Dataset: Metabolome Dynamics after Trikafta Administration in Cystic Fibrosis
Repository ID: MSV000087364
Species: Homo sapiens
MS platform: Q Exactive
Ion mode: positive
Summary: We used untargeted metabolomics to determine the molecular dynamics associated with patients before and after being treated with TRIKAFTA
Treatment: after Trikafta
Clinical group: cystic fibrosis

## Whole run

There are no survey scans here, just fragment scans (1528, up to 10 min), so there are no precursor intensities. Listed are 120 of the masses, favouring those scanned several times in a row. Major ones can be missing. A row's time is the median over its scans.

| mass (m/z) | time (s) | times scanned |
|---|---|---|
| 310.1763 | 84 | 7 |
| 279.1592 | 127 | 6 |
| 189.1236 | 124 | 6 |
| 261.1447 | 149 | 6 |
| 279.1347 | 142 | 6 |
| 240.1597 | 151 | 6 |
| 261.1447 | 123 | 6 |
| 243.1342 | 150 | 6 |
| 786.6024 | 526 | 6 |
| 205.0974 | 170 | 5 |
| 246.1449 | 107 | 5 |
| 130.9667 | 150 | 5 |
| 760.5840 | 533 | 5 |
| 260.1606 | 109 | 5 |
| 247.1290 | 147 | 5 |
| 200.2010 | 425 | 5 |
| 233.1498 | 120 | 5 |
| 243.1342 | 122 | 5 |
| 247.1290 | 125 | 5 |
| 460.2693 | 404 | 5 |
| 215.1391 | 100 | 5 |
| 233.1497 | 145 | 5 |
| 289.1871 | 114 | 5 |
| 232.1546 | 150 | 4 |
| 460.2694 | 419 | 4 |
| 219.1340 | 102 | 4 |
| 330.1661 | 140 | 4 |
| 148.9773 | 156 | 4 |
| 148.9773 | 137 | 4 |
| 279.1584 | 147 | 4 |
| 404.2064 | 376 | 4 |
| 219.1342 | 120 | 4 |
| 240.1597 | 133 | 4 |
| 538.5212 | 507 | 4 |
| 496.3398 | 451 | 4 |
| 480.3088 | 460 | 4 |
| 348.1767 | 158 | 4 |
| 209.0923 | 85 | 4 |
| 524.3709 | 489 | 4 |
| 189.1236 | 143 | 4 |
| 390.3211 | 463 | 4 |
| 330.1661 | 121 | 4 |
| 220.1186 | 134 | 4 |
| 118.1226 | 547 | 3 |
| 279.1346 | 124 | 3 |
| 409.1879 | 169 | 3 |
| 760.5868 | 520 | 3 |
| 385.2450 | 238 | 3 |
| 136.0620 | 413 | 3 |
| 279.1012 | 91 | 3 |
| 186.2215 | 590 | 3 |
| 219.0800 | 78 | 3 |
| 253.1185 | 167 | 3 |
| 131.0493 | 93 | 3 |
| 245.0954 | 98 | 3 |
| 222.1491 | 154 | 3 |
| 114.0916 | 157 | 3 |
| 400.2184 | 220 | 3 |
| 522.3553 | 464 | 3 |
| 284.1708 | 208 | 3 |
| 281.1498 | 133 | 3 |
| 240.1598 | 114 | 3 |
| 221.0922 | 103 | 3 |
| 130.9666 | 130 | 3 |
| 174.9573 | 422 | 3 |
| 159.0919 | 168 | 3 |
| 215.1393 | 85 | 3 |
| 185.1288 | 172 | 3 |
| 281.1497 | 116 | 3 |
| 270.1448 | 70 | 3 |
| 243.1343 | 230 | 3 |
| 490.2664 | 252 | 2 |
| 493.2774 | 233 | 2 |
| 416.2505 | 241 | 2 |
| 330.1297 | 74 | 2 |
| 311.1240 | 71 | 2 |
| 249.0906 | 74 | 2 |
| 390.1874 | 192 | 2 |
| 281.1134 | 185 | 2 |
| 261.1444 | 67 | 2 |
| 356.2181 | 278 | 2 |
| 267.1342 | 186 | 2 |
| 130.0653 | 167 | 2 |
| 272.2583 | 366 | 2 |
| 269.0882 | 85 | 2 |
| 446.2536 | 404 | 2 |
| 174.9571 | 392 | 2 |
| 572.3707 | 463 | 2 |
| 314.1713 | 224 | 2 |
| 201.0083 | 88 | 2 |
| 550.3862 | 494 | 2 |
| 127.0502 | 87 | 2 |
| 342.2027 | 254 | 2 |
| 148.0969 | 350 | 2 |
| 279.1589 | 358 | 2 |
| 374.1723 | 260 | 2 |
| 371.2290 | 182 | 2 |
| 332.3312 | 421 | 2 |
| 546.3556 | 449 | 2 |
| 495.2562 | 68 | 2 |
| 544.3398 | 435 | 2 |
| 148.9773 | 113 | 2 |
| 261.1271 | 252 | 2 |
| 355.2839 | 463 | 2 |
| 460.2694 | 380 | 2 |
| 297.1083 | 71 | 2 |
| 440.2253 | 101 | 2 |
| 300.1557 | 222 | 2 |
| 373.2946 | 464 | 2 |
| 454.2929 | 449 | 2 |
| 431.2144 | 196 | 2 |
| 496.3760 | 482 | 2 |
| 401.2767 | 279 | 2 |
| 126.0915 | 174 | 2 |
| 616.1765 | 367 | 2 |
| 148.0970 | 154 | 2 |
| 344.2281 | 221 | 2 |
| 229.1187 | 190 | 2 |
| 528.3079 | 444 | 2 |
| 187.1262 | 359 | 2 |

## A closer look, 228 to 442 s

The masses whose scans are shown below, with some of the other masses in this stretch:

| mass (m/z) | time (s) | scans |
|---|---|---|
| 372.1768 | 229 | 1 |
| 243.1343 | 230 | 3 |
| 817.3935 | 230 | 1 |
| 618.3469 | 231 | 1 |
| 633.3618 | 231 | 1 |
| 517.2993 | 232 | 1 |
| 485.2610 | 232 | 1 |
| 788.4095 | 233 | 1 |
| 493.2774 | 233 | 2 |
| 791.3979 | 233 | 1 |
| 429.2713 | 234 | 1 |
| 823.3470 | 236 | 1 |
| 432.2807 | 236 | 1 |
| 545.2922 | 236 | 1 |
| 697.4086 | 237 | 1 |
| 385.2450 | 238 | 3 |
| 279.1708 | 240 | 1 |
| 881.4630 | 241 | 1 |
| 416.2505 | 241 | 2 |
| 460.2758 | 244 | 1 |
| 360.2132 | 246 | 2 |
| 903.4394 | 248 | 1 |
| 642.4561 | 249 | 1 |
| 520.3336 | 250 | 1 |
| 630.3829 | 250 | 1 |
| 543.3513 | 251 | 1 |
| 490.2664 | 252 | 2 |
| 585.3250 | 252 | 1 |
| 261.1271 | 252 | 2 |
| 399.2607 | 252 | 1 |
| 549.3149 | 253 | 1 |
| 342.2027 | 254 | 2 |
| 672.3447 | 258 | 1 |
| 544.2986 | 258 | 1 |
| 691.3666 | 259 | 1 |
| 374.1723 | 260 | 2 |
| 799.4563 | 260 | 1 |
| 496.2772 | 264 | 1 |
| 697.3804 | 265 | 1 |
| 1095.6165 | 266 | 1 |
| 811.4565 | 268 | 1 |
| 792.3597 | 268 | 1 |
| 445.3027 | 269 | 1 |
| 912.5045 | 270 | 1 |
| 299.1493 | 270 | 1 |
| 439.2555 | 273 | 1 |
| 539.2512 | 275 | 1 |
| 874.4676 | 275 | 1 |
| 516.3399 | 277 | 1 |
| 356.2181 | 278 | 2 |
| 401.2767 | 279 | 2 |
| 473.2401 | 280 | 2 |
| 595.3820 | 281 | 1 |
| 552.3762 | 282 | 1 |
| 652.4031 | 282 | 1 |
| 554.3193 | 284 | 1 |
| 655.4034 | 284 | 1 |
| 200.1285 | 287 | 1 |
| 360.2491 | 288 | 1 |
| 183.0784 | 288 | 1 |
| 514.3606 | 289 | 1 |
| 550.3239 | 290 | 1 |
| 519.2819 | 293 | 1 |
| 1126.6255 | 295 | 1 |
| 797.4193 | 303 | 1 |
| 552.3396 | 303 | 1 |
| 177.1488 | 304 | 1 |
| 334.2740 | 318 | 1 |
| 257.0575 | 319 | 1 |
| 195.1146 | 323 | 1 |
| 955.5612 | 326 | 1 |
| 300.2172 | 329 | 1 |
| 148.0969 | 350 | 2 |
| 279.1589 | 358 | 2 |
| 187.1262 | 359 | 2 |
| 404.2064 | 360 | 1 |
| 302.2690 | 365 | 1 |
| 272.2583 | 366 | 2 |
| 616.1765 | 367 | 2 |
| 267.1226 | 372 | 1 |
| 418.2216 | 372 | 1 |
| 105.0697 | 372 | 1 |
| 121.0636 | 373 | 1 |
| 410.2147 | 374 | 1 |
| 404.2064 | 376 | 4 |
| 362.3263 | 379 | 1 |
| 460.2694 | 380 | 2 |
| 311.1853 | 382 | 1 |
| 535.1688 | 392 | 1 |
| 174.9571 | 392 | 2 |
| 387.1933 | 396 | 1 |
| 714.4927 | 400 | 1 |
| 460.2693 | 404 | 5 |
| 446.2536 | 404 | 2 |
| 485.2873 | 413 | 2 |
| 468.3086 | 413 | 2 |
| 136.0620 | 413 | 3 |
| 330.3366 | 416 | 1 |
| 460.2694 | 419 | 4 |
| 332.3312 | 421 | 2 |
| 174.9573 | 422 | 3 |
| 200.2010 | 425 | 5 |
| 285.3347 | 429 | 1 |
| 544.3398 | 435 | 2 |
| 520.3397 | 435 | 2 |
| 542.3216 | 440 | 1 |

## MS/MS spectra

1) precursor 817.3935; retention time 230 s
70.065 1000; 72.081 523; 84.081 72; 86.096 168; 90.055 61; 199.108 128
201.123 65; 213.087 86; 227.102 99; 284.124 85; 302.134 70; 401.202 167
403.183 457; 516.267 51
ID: C34H57N8O15+; most likely C34H56N8O15 as [M+H]+. No structure assigned.
Peak assignments:
  70.065 C4H8N+
  72.081 C4H10N+
  84.081 C5H10N+
  86.096 C5H12N+
  90.055 C3H8NO2+
  199.108 C9H15N2O3+
  201.123 C9H17N2O3+
  213.087 C9H13N2O4+
  227.102 C10H15N2O4+
  284.124 C12H18N3O5+
  302.134 C12H20N3O6+
  516.267 C22H38N5O9+

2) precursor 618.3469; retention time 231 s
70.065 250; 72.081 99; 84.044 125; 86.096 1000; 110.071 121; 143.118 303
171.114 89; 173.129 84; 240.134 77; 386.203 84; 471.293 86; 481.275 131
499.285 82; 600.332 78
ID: C26H48N7O10+; most likely C26H47N7O10 as [M+H]+. No structure assigned.
Peak assignments:
  70.065 C4H8N+
  72.081 C4H10N+
  84.044 C4H6NO+
  86.096 C5H12N+
  110.071 C5H8N3+
  143.118 C7H15N2O+
  171.114 C8H15N2O2+
  173.129 C8H17N2O2+
  240.134 C11H18N3O3+

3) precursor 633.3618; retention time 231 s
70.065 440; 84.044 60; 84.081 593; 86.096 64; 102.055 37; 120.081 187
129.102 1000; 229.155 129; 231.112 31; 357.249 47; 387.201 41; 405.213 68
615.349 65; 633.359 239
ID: Tentative composition C31H49N6O8+. This spectrum alone may not be enough to confirm it.
Peak assignments:
  70.065 C4H8N+
  84.044 C4H6NO+
  84.081 C5H10N+
  86.096 C5H12N+
  120.081 C8H10N+
  129.102 C6H13N2O+
  229.155 C11H21N2O3+
  357.249 C17H33N4O4+
  387.201 C19H31O8+
  405.213 C20H29N4O5+
  615.349 C31H47N6O7+ (H2O lost)
  633.359 precursor

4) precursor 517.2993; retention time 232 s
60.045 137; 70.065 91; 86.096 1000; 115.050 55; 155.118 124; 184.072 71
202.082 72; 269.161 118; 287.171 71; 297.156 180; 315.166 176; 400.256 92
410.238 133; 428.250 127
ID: Tentative composition C22H41N6O8+.
Peak assignments:
  60.045 C2H6NO+
  70.065 C4H8N+
  86.096 C5H12N+
  115.050 C4H7N2O2+
  155.118 C8H15N2O+
  184.072 C7H10N3O3+
  202.082 C7H12N3O4+
  269.161 C12H21N4O3+
  287.171 C12H23N4O4+
  315.166 C13H23N4O5+
  400.256 C18H34N5O5+ (C4H7NO3 lost)
  410.238 C19H32N5O5+ (C3H9NO3 lost)
  428.250 C19H34N5O6+ (C3H7NO2 lost)

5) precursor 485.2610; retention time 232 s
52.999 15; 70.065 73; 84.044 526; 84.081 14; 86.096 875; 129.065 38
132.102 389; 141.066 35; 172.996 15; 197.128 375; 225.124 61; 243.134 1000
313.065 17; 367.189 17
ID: Tentative composition C22H37N4O8+. Class: Carboxylic acids and derivatives.
Peak assignments:
  70.065 C4H8N+
  84.044 C4H6NO+
  86.096 C5H12N+
  132.102 C6H14NO2+
  197.128 C10H17N2O2+
  225.124 C11H17N2O3+
  243.134 C11H19N2O4+

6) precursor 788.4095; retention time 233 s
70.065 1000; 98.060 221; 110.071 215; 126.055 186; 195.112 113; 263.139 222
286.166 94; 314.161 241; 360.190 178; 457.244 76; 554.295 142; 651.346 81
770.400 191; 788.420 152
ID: C40H54N9O8+; most likely C40H53N9O8 as [M+H]+. No structure assigned. Class: Polypeptides.
Peak assignments:
  70.065 C4H8N+
  98.060 C5H8NO+
  110.071 C5H8N3+
  126.055 C6H8NO2+
  195.112 C10H15N2O2+
  263.139 C14H19N2O3+
  286.166 C15H20N5O+
  360.190 C15H22N9O2+
  770.400 C40H52N9O7+ (H2O lost)

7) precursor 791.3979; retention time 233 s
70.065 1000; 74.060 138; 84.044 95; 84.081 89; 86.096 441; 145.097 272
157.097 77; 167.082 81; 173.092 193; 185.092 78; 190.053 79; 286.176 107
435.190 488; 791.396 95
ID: C33H59N8O12S+; most likely C33H58N8O12S as [M+H]+. No structure assigned. Class: Polypeptides.
Peak assignments:
  70.065 C4H8N+
  74.060 C3H8NO+
  84.044 C4H6NO+
  84.081 C5H10N+
  86.096 C5H12N+
  145.097 C6H13N2O2+
  157.097 C7H13N2O2+
  173.092 C7H13N2O3+
  185.092 C8H13N2O3+
  190.053 C7H12NO3S+
  286.176 C13H24N3O4+
  791.396 precursor

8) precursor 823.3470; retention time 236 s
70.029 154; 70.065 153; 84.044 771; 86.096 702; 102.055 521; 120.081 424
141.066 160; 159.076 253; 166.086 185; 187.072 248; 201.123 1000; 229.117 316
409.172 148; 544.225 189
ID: Tentatively CC(C)CC(NC(=O)C(N)CC(=O)O)C(=O)NCC(=O)NC(CCC(=O)O)C(=O)NC(CCC(=O)O)C(=O)NC(CC(N)=O)C(=O)NC(Cc1ccccc1)C(=O)O or a related isomer (C35H50N8O15, [M+H]+). Class: Polypeptides.
Peak assignments:
  70.029 C3H4NO+
  70.065 C4H8N+
  84.044 C4H6NO+
  86.096 C5H12N+
  102.055 C4H8NO2+
  120.081 C8H10N+
  141.066 C6H9N2O2+
  159.076 C6H11N2O3+
  166.086 C9H12NO2+
  187.072 C7H11N2O4+
  201.123 C9H17N2O3+
  229.117 C8H15N5O3+•

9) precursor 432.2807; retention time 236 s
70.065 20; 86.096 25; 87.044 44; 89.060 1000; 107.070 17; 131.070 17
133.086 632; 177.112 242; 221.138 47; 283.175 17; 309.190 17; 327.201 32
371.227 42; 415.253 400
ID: Likely Nonaethylene glycol, OCCOCCOCCOCCOCCOCCOCCOCCOCCO (C18H38O10, [M+NH4]+). Class: Organooxygen compounds.
Peak assignments:
  87.044 C4H7O2+
  89.060 C4H9O2+ from *CCOCCO
  133.086 C6H13O3+ from *CCOCCOCCO
  177.112 C8H17O4+ from *CCOCCOCCOCCO
  221.138 C10H21O5+ from *CCOCCOCCOCCOCCO
  371.227 C16H35O9+ from *OCCOCCOCCOCCOCCOCCOCCOCCO
  415.253 C18H39O10+ (NH3 lost)
Chance of each structure for C18H38O10 [M+NH4]+:
  Nonaethylene glycol, OCCOCCOCCOCCOCCOCCOCCOCCOCCO, p=0.88
  other, p=0.12

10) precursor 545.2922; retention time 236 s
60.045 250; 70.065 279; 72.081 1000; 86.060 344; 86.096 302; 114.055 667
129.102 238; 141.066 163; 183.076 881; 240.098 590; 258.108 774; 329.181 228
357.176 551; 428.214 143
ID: C23H41N6O9+; most likely C23H40N6O9 as [M+H]+. No structure assigned. Class: Polypeptides.
Peak assignments:
  60.045 C2H6NO+
  70.065 C4H8N+
  72.081 C4H10N+
  86.060 C4H8NO+
  86.096 C5H12N+
  114.055 C5H8NO2+
  129.102 C6H13N2O+
  141.066 C6H9N2O2+
  183.076 C8H11N2O3+
  240.098 C10H14N3O4+
  258.108 C10H16N3O5+
  357.176 C15H25N4O6+ (C8H16N2O3 lost)
  428.214 C18H30N5O7+ (C5H11NO2 lost)
Chance of each structure for C23H40N6O9 [M+H]+:
  CC(=O)NC(C)C(=O)NC(CO)C(=O)NCC(=O)NC(C(=O)NC(C)C(=O)NC(C(=O)O)C(C)C)C(C)C (in silico), p=0.18
  other, p=0.82

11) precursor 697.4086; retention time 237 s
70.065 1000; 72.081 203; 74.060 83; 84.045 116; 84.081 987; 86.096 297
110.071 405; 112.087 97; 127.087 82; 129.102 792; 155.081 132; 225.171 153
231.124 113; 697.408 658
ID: Low-mass fragments fit 155.081 C7H11N2O2+, 129.102 C6H13N2O+, 127.087 C6H11N2O+, 112.087 C5H10N3+, 110.071 C5H8N3+, 86.096 C5H12N+, 84.081 C5H10N+, 84.045 C4H6NO+, 74.060 C3H8NO+, 72.081 C4H10N+, 70.065 C4H8N+. Commonly read as 110.071 (histidine immonium), 86.096 (leucine or isoleucine immonium), 84.081 (lysine or pipecolate immonium), though other structures fit. No formula scored well. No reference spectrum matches.

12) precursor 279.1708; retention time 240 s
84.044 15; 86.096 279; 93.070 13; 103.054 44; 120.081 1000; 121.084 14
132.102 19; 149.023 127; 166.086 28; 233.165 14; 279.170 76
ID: Tentatively H-Phe-Leu-OH, CC(C)CC(NC(=O)C(N)Cc1ccccc1)C(=O)O or a related isomer (C15H22N2O3, [M+H]+). Class: Carboxylic acids and derivatives.
Peak assignments:
  86.096 C5H12N+ (C10H11NO3 lost)
  103.054 C8H7+ (C7H16N2O3 lost)
  120.081 C8H10N+ (C7H13NO3 lost)
  149.023 C8H5O3+ (C7H18N2 lost)
  279.170 precursor

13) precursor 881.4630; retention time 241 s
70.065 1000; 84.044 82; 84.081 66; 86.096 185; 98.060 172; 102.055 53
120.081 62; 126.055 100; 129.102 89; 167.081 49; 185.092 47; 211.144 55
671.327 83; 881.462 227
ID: Tentative composition C40H65N8O14+. Another ion of the same compound would help confirm this.
Peak assignments:
  70.065 C4H8N+
  84.044 C4H6NO+
  84.081 C5H10N+
  86.096 C5H12N+
  98.060 C5H8NO+
  102.055 C4H8NO2+
  120.081 C8H10N+
  126.055 C6H8NO2+
  129.102 C6H13N2O+
  167.081 C8H11N2O2+
  185.092 C8H13N2O3+
  211.144 C11H19N2O2+
  881.462 precursor

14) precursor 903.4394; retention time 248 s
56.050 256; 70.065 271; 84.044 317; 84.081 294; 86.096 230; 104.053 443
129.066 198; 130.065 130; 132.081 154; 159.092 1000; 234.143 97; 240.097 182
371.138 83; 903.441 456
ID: Low-mass fragments fit 159.092 C10H11N2+, 132.081 C9H10N+, 130.065 C9H8N+, 129.066 C5H9N2O2+, 86.096 C5H12N+, 84.081 C5H10N+, 84.044 C4H6NO+, 70.065 C4H8N+, 56.050 C3H6N+. Commonly read as 159.092 (tryptophan immonium), 86.096 (leucine or isoleucine immonium), 84.081 (lysine or pipecolate immonium), though other structures fit. No formula scored well. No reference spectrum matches.

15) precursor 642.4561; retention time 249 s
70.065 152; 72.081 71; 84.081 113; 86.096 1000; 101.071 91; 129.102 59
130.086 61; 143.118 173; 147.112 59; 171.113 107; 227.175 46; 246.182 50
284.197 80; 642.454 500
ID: The ion is C31H60N7O7+. Class: Carboxylic acids and derivatives.
Peak assignments:
  70.065 C4H8N+
  72.081 C4H10N+
  84.081 C5H10N+
  86.096 C5H12N+
  101.071 C4H9N2O+
  129.102 C6H13N2O+
  130.086 C6H12NO2+
  143.118 C7H15N2O+
  147.112 C6H15N2O2+
  171.113 C8H15N2O2+
  227.175 C12H23N2O2+
  246.182 C11H24N3O3+
  284.197 C14H26N3O3+
  642.454 precursor

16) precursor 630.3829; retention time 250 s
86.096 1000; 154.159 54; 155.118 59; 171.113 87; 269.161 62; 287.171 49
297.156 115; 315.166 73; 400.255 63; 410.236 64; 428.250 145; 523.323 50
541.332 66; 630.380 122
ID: C28H52N7O9+; most likely C28H51N7O9 as [M+H]+. No structure assigned. A better scan would help confirm this.
Peak assignments:
  86.096 C5H12N+
  154.159 C10H20N+
  155.118 C8H15N2O+
  171.113 C8H15N2O2+
  269.161 C12H21N4O3+
  287.171 C12H23N4O4+
  410.236 C14H32N7O7+
  428.250 C19H34N5O6+
  523.323 C25H43N6O6+ (C3H9NO3 lost)
  630.380 precursor

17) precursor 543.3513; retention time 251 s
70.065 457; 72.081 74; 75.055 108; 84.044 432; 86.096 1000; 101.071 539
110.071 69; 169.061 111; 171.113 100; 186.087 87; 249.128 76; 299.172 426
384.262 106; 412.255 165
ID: C25H47N6O7+; most likely C25H46N6O7 as [M+H]+. No structure assigned. Class: Carboxylic acids and derivatives.
Peak assignments:
  70.065 C4H8N+
  72.081 C4H10N+
  75.055 C2H7N2O+
  84.044 C4H6NO+
  86.096 C5H12N+
  101.071 C4H9N2O+
  110.071 C5H8N3+
  169.061 C7H9N2O3+
  171.113 C8H15N2O2+
  186.087 C7H12N3O3+
  249.128 C18H17O+
  299.172 C13H23N4O4+
  384.262 C20H36N2O5+•
  412.255 C19H34N5O5+ (C6H13NO2 lost)

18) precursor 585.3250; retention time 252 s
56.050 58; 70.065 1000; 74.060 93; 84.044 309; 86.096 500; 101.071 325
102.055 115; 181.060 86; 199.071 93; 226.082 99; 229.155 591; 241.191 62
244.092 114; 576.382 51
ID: C26H45N6O9+; most likely C26H44N6O9 as [M+H]+. No structure assigned.
Peak assignments:
  56.050 C3H6N+
  70.065 C4H8N+
  74.060 C3H8NO+
  84.044 C4H6NO+
  86.096 C5H12N+
  101.071 C4H9N2O+
  102.055 C4H8NO2+
  181.060 C8H9N2O3+
  199.071 C8H11N2O4+
  226.082 C9H12N3O4+
  229.155 C11H21N2O3+
  241.191 C13H25N2O2+
  244.092 C9H14N3O5+

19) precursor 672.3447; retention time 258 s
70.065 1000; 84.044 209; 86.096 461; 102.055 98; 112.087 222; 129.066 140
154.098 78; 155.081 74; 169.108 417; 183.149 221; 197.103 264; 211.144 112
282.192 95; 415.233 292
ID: Low-mass fragments fit 169.108 C7H13N4O+, 154.098 C7H12N3O+, 129.066 C5H9N2O2+, 112.087 C5H10N3+, 102.055 C4H8NO2+, 86.096 C5H12N+, 84.044 C4H6NO+, 70.065 C4H8N+. Commonly read as 86.096 (leucine or isoleucine immonium), 84.044 (glutamate or glutamine fragment), 70.065 (proline immonium), though other structures fit. No formula scored well. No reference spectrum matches.

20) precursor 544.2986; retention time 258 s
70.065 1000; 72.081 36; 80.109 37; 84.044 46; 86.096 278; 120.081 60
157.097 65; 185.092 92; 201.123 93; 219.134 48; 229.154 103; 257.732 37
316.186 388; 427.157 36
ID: C24H42N5O9+; most likely C24H41N5O9 as [M+H]+. No structure assigned.
Peak assignments:
  70.065 C4H8N+
  84.044 C4H6NO+
  86.096 C5H12N+
  120.081 C8H10N+
  157.097 C7H13N2O2+
  185.092 C8H13N2O3+
  201.123 C9H17N2O3+
  219.134 C9H19N2O4+
  229.154 C11H21N2O3+
  316.186 C14H26N3O5+

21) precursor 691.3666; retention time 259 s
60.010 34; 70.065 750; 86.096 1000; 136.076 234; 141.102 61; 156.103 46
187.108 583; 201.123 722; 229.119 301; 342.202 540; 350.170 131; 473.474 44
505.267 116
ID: C33H51N6O10+; most likely C33H50N6O10 as [M+H]+. No structure assigned. Class: Polypeptides.
Peak assignments:
  70.065 C4H8N+
  86.096 C5H12N+
  136.076 C8H10NO+
  141.102 C7H13N2O+
  156.103 C8H14NO2+
  187.108 C8H15N2O3+
  201.123 C9H17N2O3+
  342.202 C16H28N3O5+

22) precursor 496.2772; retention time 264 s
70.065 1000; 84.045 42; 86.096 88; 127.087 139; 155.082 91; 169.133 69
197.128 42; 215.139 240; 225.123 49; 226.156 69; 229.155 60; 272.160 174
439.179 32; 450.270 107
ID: C23H38N5O7+; most likely C23H37N5O7 as [M+H]+. No structure assigned.
Peak assignments:
  70.065 C4H8N+
  84.045 C4H6NO+
  86.096 C5H12N+
  127.087 C6H11N2O+
  155.082 C7H11N2O2+
  169.133 C9H17N2O+
  197.128 C10H17N2O2+
  215.139 C10H19N2O3+
  225.123 C11H17N2O3+
  226.156 C11H20N3O2+
  229.155 C11H21N2O3+
  272.160 C12H22N3O4+
  450.270 C22H36N5O5+ (CH2O2 lost)

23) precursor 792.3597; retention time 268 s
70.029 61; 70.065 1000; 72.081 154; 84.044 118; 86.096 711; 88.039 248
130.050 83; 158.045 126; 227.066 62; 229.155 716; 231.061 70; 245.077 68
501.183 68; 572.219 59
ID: Low-mass fragments fit 158.045 C6H8NO4+, 130.050 C5H8NO3+, 88.039 C3H6NO2+, 86.096 C5H12N+, 84.044 C4H6NO+, 72.081 C4H10N+, 70.065 C4H8N+, 70.029 C3H4NO+. Commonly read as 86.096 (leucine or isoleucine immonium), 70.065 (proline immonium), though other structures fit. No formula scored well. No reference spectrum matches.

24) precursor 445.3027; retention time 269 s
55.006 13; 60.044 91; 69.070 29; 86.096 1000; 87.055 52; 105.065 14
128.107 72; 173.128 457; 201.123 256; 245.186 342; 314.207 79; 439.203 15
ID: C21H41N4O6+; most likely C21H40N4O6 as [M+H]+. No structure assigned.
Peak assignments:
  60.044 C2H6NO+
  86.096 C5H12N+
  87.055 C3H7N2O+
  128.107 C7H14NO+
  173.128 C8H17N2O2+
  201.123 C9H17N2O3+
  245.186 C12H25N2O3+
  314.207 C15H28N3O4+ (C6H13NO2 lost)

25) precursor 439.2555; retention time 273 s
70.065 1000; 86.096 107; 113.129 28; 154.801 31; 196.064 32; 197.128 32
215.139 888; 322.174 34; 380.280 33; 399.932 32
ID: C21H35N4O6+; most likely C21H34N4O6 as [M+H]+. No structure assigned. Class: Polypeptides.
Peak assignments:
  70.065 C4H8N+
  86.096 C5H12N+
  215.139 C10H19N2O3+
Chance of each structure for C21H34N4O6 [M+H]+:
  CCC(C)C(NC(=O)C1CCC(=O)N1)C(=O)N1CCCC1C(=O)NC(C(=O)O)C(C)C (in silico), p=0.07
  CC(C)CC(NC(=O)C1CCC(=O)N1)C(=O)N1CCCC1C(=O)NC(C(=O)O)C(C)C (in silico), p=0.05
  other, p=0.88

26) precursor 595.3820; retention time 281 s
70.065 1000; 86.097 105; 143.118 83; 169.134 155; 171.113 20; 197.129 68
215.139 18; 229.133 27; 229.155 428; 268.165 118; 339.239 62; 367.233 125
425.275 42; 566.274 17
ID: C29H51N6O7+; most likely C29H50N6O7 as [M+H]+. No structure assigned.
Peak assignments:
  70.065 C4H8N+
  86.097 C5H12N+
  143.118 C7H15N2O+
  169.134 C9H17N2O+
  197.129 C10H17N2O2+
  229.155 C11H21N2O3+
  268.165 C13H22N3O3+
  367.233 C18H31N4O4+
  425.275 C21H37N4O5+ (C8H14N2O2 lost)

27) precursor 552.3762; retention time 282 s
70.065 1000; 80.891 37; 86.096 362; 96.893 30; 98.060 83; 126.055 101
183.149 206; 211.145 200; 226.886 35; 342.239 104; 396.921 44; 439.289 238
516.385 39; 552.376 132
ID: C28H50N5O6+; most likely C28H49N5O6 as [M+H]+. No structure assigned.
Peak assignments:
  70.065 C4H8N+
  86.096 C5H12N+
  98.060 C5H8NO+
  126.055 C6H8NO2+
  183.149 C10H19N2O+
  211.145 C11H19N2O2+
  342.239 C17H32N3O4+
  552.376 precursor

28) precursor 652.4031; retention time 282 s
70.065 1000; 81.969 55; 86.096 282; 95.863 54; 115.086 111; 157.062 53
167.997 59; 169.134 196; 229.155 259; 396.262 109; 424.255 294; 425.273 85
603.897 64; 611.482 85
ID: C31H54N7O8+; most likely C31H53N7O8 as [M+H]+. No structure assigned.
Peak assignments:
  70.065 C4H8N+
  86.096 C5H12N+
  115.086 C5H11N2O+
  169.134 C9H17N2O+
  229.155 C11H21N2O3+
  424.255 C20H34N5O5+
  425.273 C16H37N6O7+

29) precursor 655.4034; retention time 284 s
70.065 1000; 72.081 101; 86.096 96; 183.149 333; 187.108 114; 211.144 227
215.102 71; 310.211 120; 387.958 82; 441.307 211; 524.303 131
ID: C31H55N6O9+; most likely C31H54N6O9 as [M+H]+. No structure assigned.
Peak assignments:
  70.065 C4H8N+
  72.081 C4H10N+
  86.096 C5H12N+
  183.149 C10H19N2O+
  187.108 C8H15N2O3+
  211.144 C11H19N2O2+
  215.102 C9H15N2O4+

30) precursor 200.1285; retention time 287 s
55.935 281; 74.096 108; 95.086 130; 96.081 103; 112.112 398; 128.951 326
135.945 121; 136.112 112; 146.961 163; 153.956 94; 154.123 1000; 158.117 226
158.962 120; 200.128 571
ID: C10H18NO3+; most likely C10H17NO3 as [M+H]+. No structure assigned. Class: Carboxylic acids and derivatives.
Peak assignments:
  74.096 C4H12N+ (C6H6O3 lost)
  95.086 C7H11+ (C3H7NO3 lost)
  96.081 C6H10N+ (C4H8O3 lost)
  112.112 C7H14N+ (C3H4O3 lost)
  136.112 C9H14N+ (CH2O2 + H2O lost)
  154.123 C9H16NO+ (CH2O2 lost)
  158.117 C8H16NO2+ (C2H2O lost)
  200.128 precursor

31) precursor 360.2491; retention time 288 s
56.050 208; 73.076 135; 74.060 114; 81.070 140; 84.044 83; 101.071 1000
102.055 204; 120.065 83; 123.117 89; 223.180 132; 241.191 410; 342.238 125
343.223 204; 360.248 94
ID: C17H34N3O5+; most likely C17H33N3O5 as [M+H]+. No structure assigned. Class: Carboxylic acids and derivatives.
Peak assignments:
  56.050 C3H6N+
  73.076 C3H9N2+
  74.060 C3H8NO+
  81.070 C6H9+
  84.044 C4H6NO+
  101.071 C4H9N2O+
  102.055 C4H8NO2+
  120.065 C4H10NO3+
  123.117 C9H15+
  223.180 C13H23N2O+ (C4H11NO4 lost)
  241.191 C13H25N2O2+ (C4H9NO3 lost)
  342.238 C17H32N3O4+ (H2O lost)
  343.223 C17H31N2O5+ (NH3 lost)
  360.248 precursor
Chance of each structure for C17H33N3O5 [M+H]+:
  CCCCCCCCC(=O)NC(CCN)C(=O)NC(C(=O)O)C(C)O (in silico), p=0.07
  CCC(C)CCCCC(=O)NC(CCN)C(=O)NC(C(=O)O)C(C)O (in silico), p=0.03
  other, p=0.90

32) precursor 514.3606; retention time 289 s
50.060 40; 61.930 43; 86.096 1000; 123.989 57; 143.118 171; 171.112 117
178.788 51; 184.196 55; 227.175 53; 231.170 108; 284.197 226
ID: C25H48N5O6+; most likely C25H47N5O6 as [M+H]+. No structure assigned.
Peak assignments:
  86.096 C5H12N+
  143.118 C7H15N2O+
  171.112 C8H15N2O2+
  227.175 C12H23N2O2+
  231.170 C11H23N2O3+
  284.197 C14H26N3O3+

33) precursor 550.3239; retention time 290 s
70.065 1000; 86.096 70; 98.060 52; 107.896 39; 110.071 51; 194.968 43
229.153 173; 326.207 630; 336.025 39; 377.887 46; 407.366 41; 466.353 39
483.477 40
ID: C27H44N5O7+; most likely C27H43N5O7 as [M+H]+. No structure assigned. Class: Polypeptides.
Peak assignments:
  70.065 C4H8N+
  86.096 C5H12N+
  98.060 C5H8NO+
  110.071 C5H8N3+
  326.207 C16H28N3O4+

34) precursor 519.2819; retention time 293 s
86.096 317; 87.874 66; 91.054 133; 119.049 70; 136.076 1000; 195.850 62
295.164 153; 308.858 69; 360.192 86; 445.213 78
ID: Tentative composition C26H39N4O7+.
Peak assignments:
  86.096 C5H12N+
  91.054 C7H7+
  119.049 C8H7O+
  136.076 C8H10NO+
  295.164 C15H23N2O4+
  360.192 C19H26N3O4+ (C7H13NO3 lost)

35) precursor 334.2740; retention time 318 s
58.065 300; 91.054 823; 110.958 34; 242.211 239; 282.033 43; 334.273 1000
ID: C21H36NO2+; most likely C21H36NO2 as [M]+. No structure assigned. Class: Benzene and substituted derivatives.
Peak assignments:
  58.065 C3H8N+
  91.054 C7H7+
  242.211 C14H28NO2+ (C7H8 lost)
  334.273 precursor
Chance of each structure for C21H36NO2 [M]+:
  C[N+](C)(CCCCCCCCCCCC(=O)O)Cc1ccccc1 (in silico), p=0.20
  other, p=0.80

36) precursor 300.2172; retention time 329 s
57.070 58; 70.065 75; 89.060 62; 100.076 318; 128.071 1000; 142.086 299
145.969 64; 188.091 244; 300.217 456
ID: The ion is C16H30NO4+. Class: Carboxylic acids and derivatives.
Peak assignments:
  57.070 C4H9+
  70.065 C4H8N+
  100.076 C5H10NO+
  128.071 C6H10NO2+ (C10H20O2 lost)
  142.086 C7H12NO2+ (C9H18O2 lost)
  188.091 C8H14NO4+ (C8H16 lost)
  300.217 precursor

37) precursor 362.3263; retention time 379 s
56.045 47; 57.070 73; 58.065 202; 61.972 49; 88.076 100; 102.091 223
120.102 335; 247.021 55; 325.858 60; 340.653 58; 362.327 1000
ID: The ion is C20H44NO4+.
Peak assignments:
  57.070 C4H9+
  58.065 C3H8N+
  88.076 C4H10NO+
  102.091 C5H12NO+
  120.102 C5H14NO2+
  362.327 precursor
Chance of each structure:
  CCCCCCCCCC(CC)OC(C(C)O)[N+](C)(CCO)CCO as [M]+, p=0.16
  CCCCCCCCCCCCOCC(O)C[N+](C)(CCO)CCO as [M]+, p=0.10
  CCCCCCCCCCCCOC(C(C)O)[N+](C)(CCO)CCO as [M]+, p=0.06
  CCCCCCCCCCCCOCC(O)CN(CCO)CCCO as [M+H]+, p=0.03
  other, p=0.65

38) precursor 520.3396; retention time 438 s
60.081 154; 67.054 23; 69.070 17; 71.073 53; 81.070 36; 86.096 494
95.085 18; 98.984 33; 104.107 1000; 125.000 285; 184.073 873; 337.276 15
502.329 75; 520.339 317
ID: [M+H]+ of LPC 18:2, C26H50NO7P (rule-based lipid annotation).
Peak assignments:
  60.081 C3H10N+
  86.096 C5H12N+
  104.107 C5H14NO+
  125.000 C2H6O4P+
  184.073 C5H15NO4P+
  502.329 C26H49NO6P+ (H2O lost)
  520.339 precursor

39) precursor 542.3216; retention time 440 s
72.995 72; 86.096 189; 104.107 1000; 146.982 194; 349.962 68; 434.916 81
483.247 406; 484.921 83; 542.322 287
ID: Comes out with scan 38, and the two masses fit one molecule, C26H50NO7P, as [M+H]+ there and [M+Na]+ here. That would make the ion C26H50NNaO7P+.
Peak assignments:
  86.096 C5H12N+
  104.107 C5H14NO+
  146.982 C2H5NaO4P+
  483.247 C23H41NaO7P+ (C3H9N lost)
  542.322 precursor

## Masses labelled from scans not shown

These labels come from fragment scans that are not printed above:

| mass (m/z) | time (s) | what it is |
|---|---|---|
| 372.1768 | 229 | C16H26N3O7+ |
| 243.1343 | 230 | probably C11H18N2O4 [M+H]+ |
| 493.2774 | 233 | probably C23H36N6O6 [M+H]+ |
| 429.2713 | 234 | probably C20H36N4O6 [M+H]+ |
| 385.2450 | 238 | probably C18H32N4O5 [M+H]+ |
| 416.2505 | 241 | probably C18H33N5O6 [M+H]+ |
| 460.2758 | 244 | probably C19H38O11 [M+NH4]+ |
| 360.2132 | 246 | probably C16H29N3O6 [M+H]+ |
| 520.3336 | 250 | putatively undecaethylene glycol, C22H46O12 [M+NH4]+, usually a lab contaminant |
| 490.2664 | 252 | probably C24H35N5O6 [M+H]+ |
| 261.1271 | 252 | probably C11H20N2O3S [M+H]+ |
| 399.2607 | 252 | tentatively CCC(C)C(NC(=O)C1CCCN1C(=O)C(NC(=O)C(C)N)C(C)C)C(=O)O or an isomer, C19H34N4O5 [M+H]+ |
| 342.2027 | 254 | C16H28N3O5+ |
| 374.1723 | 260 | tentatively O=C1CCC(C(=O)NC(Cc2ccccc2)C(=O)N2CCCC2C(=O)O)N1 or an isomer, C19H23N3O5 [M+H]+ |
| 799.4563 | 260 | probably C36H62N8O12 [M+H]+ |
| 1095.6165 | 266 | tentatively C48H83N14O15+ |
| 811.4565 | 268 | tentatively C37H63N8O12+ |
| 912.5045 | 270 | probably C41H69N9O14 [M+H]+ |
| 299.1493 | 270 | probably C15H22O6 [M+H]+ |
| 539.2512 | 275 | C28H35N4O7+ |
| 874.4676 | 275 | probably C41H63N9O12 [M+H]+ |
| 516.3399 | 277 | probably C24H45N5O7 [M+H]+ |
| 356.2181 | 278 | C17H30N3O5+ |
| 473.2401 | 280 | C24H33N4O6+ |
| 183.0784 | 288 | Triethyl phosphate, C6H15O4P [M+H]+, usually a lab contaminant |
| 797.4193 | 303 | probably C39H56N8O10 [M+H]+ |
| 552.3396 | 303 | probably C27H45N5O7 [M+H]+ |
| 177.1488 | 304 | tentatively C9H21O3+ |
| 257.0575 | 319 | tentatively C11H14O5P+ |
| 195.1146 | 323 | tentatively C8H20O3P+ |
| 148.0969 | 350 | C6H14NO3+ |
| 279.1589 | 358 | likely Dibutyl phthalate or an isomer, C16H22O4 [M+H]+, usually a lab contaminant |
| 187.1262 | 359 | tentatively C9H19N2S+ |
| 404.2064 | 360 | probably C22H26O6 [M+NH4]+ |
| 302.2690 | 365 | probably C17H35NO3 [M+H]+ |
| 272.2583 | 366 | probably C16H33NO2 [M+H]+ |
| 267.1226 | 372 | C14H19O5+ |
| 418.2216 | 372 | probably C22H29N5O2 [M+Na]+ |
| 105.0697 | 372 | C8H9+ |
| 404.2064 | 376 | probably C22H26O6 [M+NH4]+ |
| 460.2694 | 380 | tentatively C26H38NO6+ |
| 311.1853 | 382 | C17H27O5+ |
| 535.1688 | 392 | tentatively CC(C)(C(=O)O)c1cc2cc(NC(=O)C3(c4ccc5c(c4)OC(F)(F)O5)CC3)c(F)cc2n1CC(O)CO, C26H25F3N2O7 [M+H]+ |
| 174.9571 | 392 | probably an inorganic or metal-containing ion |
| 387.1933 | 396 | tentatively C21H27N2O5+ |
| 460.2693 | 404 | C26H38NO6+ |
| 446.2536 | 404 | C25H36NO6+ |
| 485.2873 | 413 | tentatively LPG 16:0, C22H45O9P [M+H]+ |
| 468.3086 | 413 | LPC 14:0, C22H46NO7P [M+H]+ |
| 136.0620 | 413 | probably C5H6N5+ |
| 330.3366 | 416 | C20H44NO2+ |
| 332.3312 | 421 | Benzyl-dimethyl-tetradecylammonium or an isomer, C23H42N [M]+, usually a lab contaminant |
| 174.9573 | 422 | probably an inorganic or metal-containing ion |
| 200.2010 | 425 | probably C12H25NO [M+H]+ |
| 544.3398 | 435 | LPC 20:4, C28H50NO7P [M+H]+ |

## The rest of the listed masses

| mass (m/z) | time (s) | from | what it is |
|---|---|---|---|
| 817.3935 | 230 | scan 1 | probably C34H56N8O15 [M+H]+ |
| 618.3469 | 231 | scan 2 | probably C26H47N7O10 [M+H]+ |
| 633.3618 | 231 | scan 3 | tentatively C31H49N6O8+ |
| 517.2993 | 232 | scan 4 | tentatively C22H41N6O8+ |
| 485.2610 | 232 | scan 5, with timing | probably [2M+H]+ of the molecule that gives 243.1343 (C11H18N2O4) |
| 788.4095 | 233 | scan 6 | probably C40H53N9O8 [M+H]+ |
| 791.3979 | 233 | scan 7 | probably C33H58N8O12S [M+H]+ |
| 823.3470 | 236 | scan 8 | tentatively CC(C)CC(NC(=O)C(N)CC(=O)O)C(=O)NCC(=O)NC(CCC(=O)O)C(=O)NC(CCC(=O)O)C(=O)NC(CC(N)=O)C(=O)NC(Cc1ccccc1)C(=O)O or an isomer, C35H50N8O15 [M+H]+ |
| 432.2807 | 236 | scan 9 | likely Nonaethylene glycol, C18H38O10 [M+NH4]+, usually a lab contaminant |
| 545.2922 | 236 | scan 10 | probably C23H40N6O9 [M+H]+ |
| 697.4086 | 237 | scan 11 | no label |
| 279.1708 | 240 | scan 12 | tentatively H-Phe-Leu-OH or an isomer, C15H22N2O3 [M+H]+ |
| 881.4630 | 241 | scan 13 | tentatively C40H65N8O14+ |
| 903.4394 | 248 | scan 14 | no label |
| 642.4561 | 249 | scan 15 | C31H60N7O7+ |
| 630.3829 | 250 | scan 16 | probably C28H51N7O9 [M+H]+ |
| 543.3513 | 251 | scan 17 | probably C25H46N6O7 [M+H]+ |
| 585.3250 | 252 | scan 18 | probably C26H44N6O9 [M+H]+ |
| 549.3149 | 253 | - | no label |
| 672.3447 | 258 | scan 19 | no label |
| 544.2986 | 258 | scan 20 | probably C24H41N5O9 [M+H]+ |
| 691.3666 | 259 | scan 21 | probably C33H50N6O10 [M+H]+ |
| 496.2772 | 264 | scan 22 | probably C23H37N5O7 [M+H]+ |
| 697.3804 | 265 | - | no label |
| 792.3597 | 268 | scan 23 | no label |
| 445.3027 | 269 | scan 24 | probably C21H40N4O6 [M+H]+ |
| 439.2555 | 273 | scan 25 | probably C21H34N4O6 [M+H]+ |
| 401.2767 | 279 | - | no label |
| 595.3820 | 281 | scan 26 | probably C29H50N6O7 [M+H]+ |
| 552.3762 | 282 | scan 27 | probably C28H49N5O6 [M+H]+ |
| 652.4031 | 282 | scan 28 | probably C31H53N7O8 [M+H]+ |
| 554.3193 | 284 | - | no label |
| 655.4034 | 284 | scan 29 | probably C31H54N6O9 [M+H]+ |
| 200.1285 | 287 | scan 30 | probably C10H17NO3 [M+H]+ |
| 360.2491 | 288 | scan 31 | probably C17H33N3O5 [M+H]+ |
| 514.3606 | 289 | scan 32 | probably C25H47N5O6 [M+H]+ |
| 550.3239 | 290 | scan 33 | probably C27H43N5O7 [M+H]+ |
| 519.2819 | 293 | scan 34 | tentatively C26H39N4O7+ |
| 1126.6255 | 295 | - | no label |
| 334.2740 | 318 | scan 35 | probably C21H36NO2 [M]+ |
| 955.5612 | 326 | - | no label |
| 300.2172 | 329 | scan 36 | C16H30NO4+ |
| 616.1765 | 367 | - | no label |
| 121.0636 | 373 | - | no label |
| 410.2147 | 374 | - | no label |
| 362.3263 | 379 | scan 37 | C20H44NO4+ |
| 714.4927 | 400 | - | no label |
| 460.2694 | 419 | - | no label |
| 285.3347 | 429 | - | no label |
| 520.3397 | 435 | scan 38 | LPC 18:2, C26H50NO7P [M+H]+ |
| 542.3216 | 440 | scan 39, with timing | probably [M+Na]+ of the molecule that gives 520.3397 (LPC 18:2) |

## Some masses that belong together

- At 230 s, 2 masses probably come from one molecule, C11H18N2O4: 243.1343 [M+H]+ and 485.2610 [2M+H]+.
- At 435 s, 2 masses probably come from one molecule, LPC 18:2 (C26H50NO7P): 520.3397 [M+H]+ and 542.3216 [M+Na]+.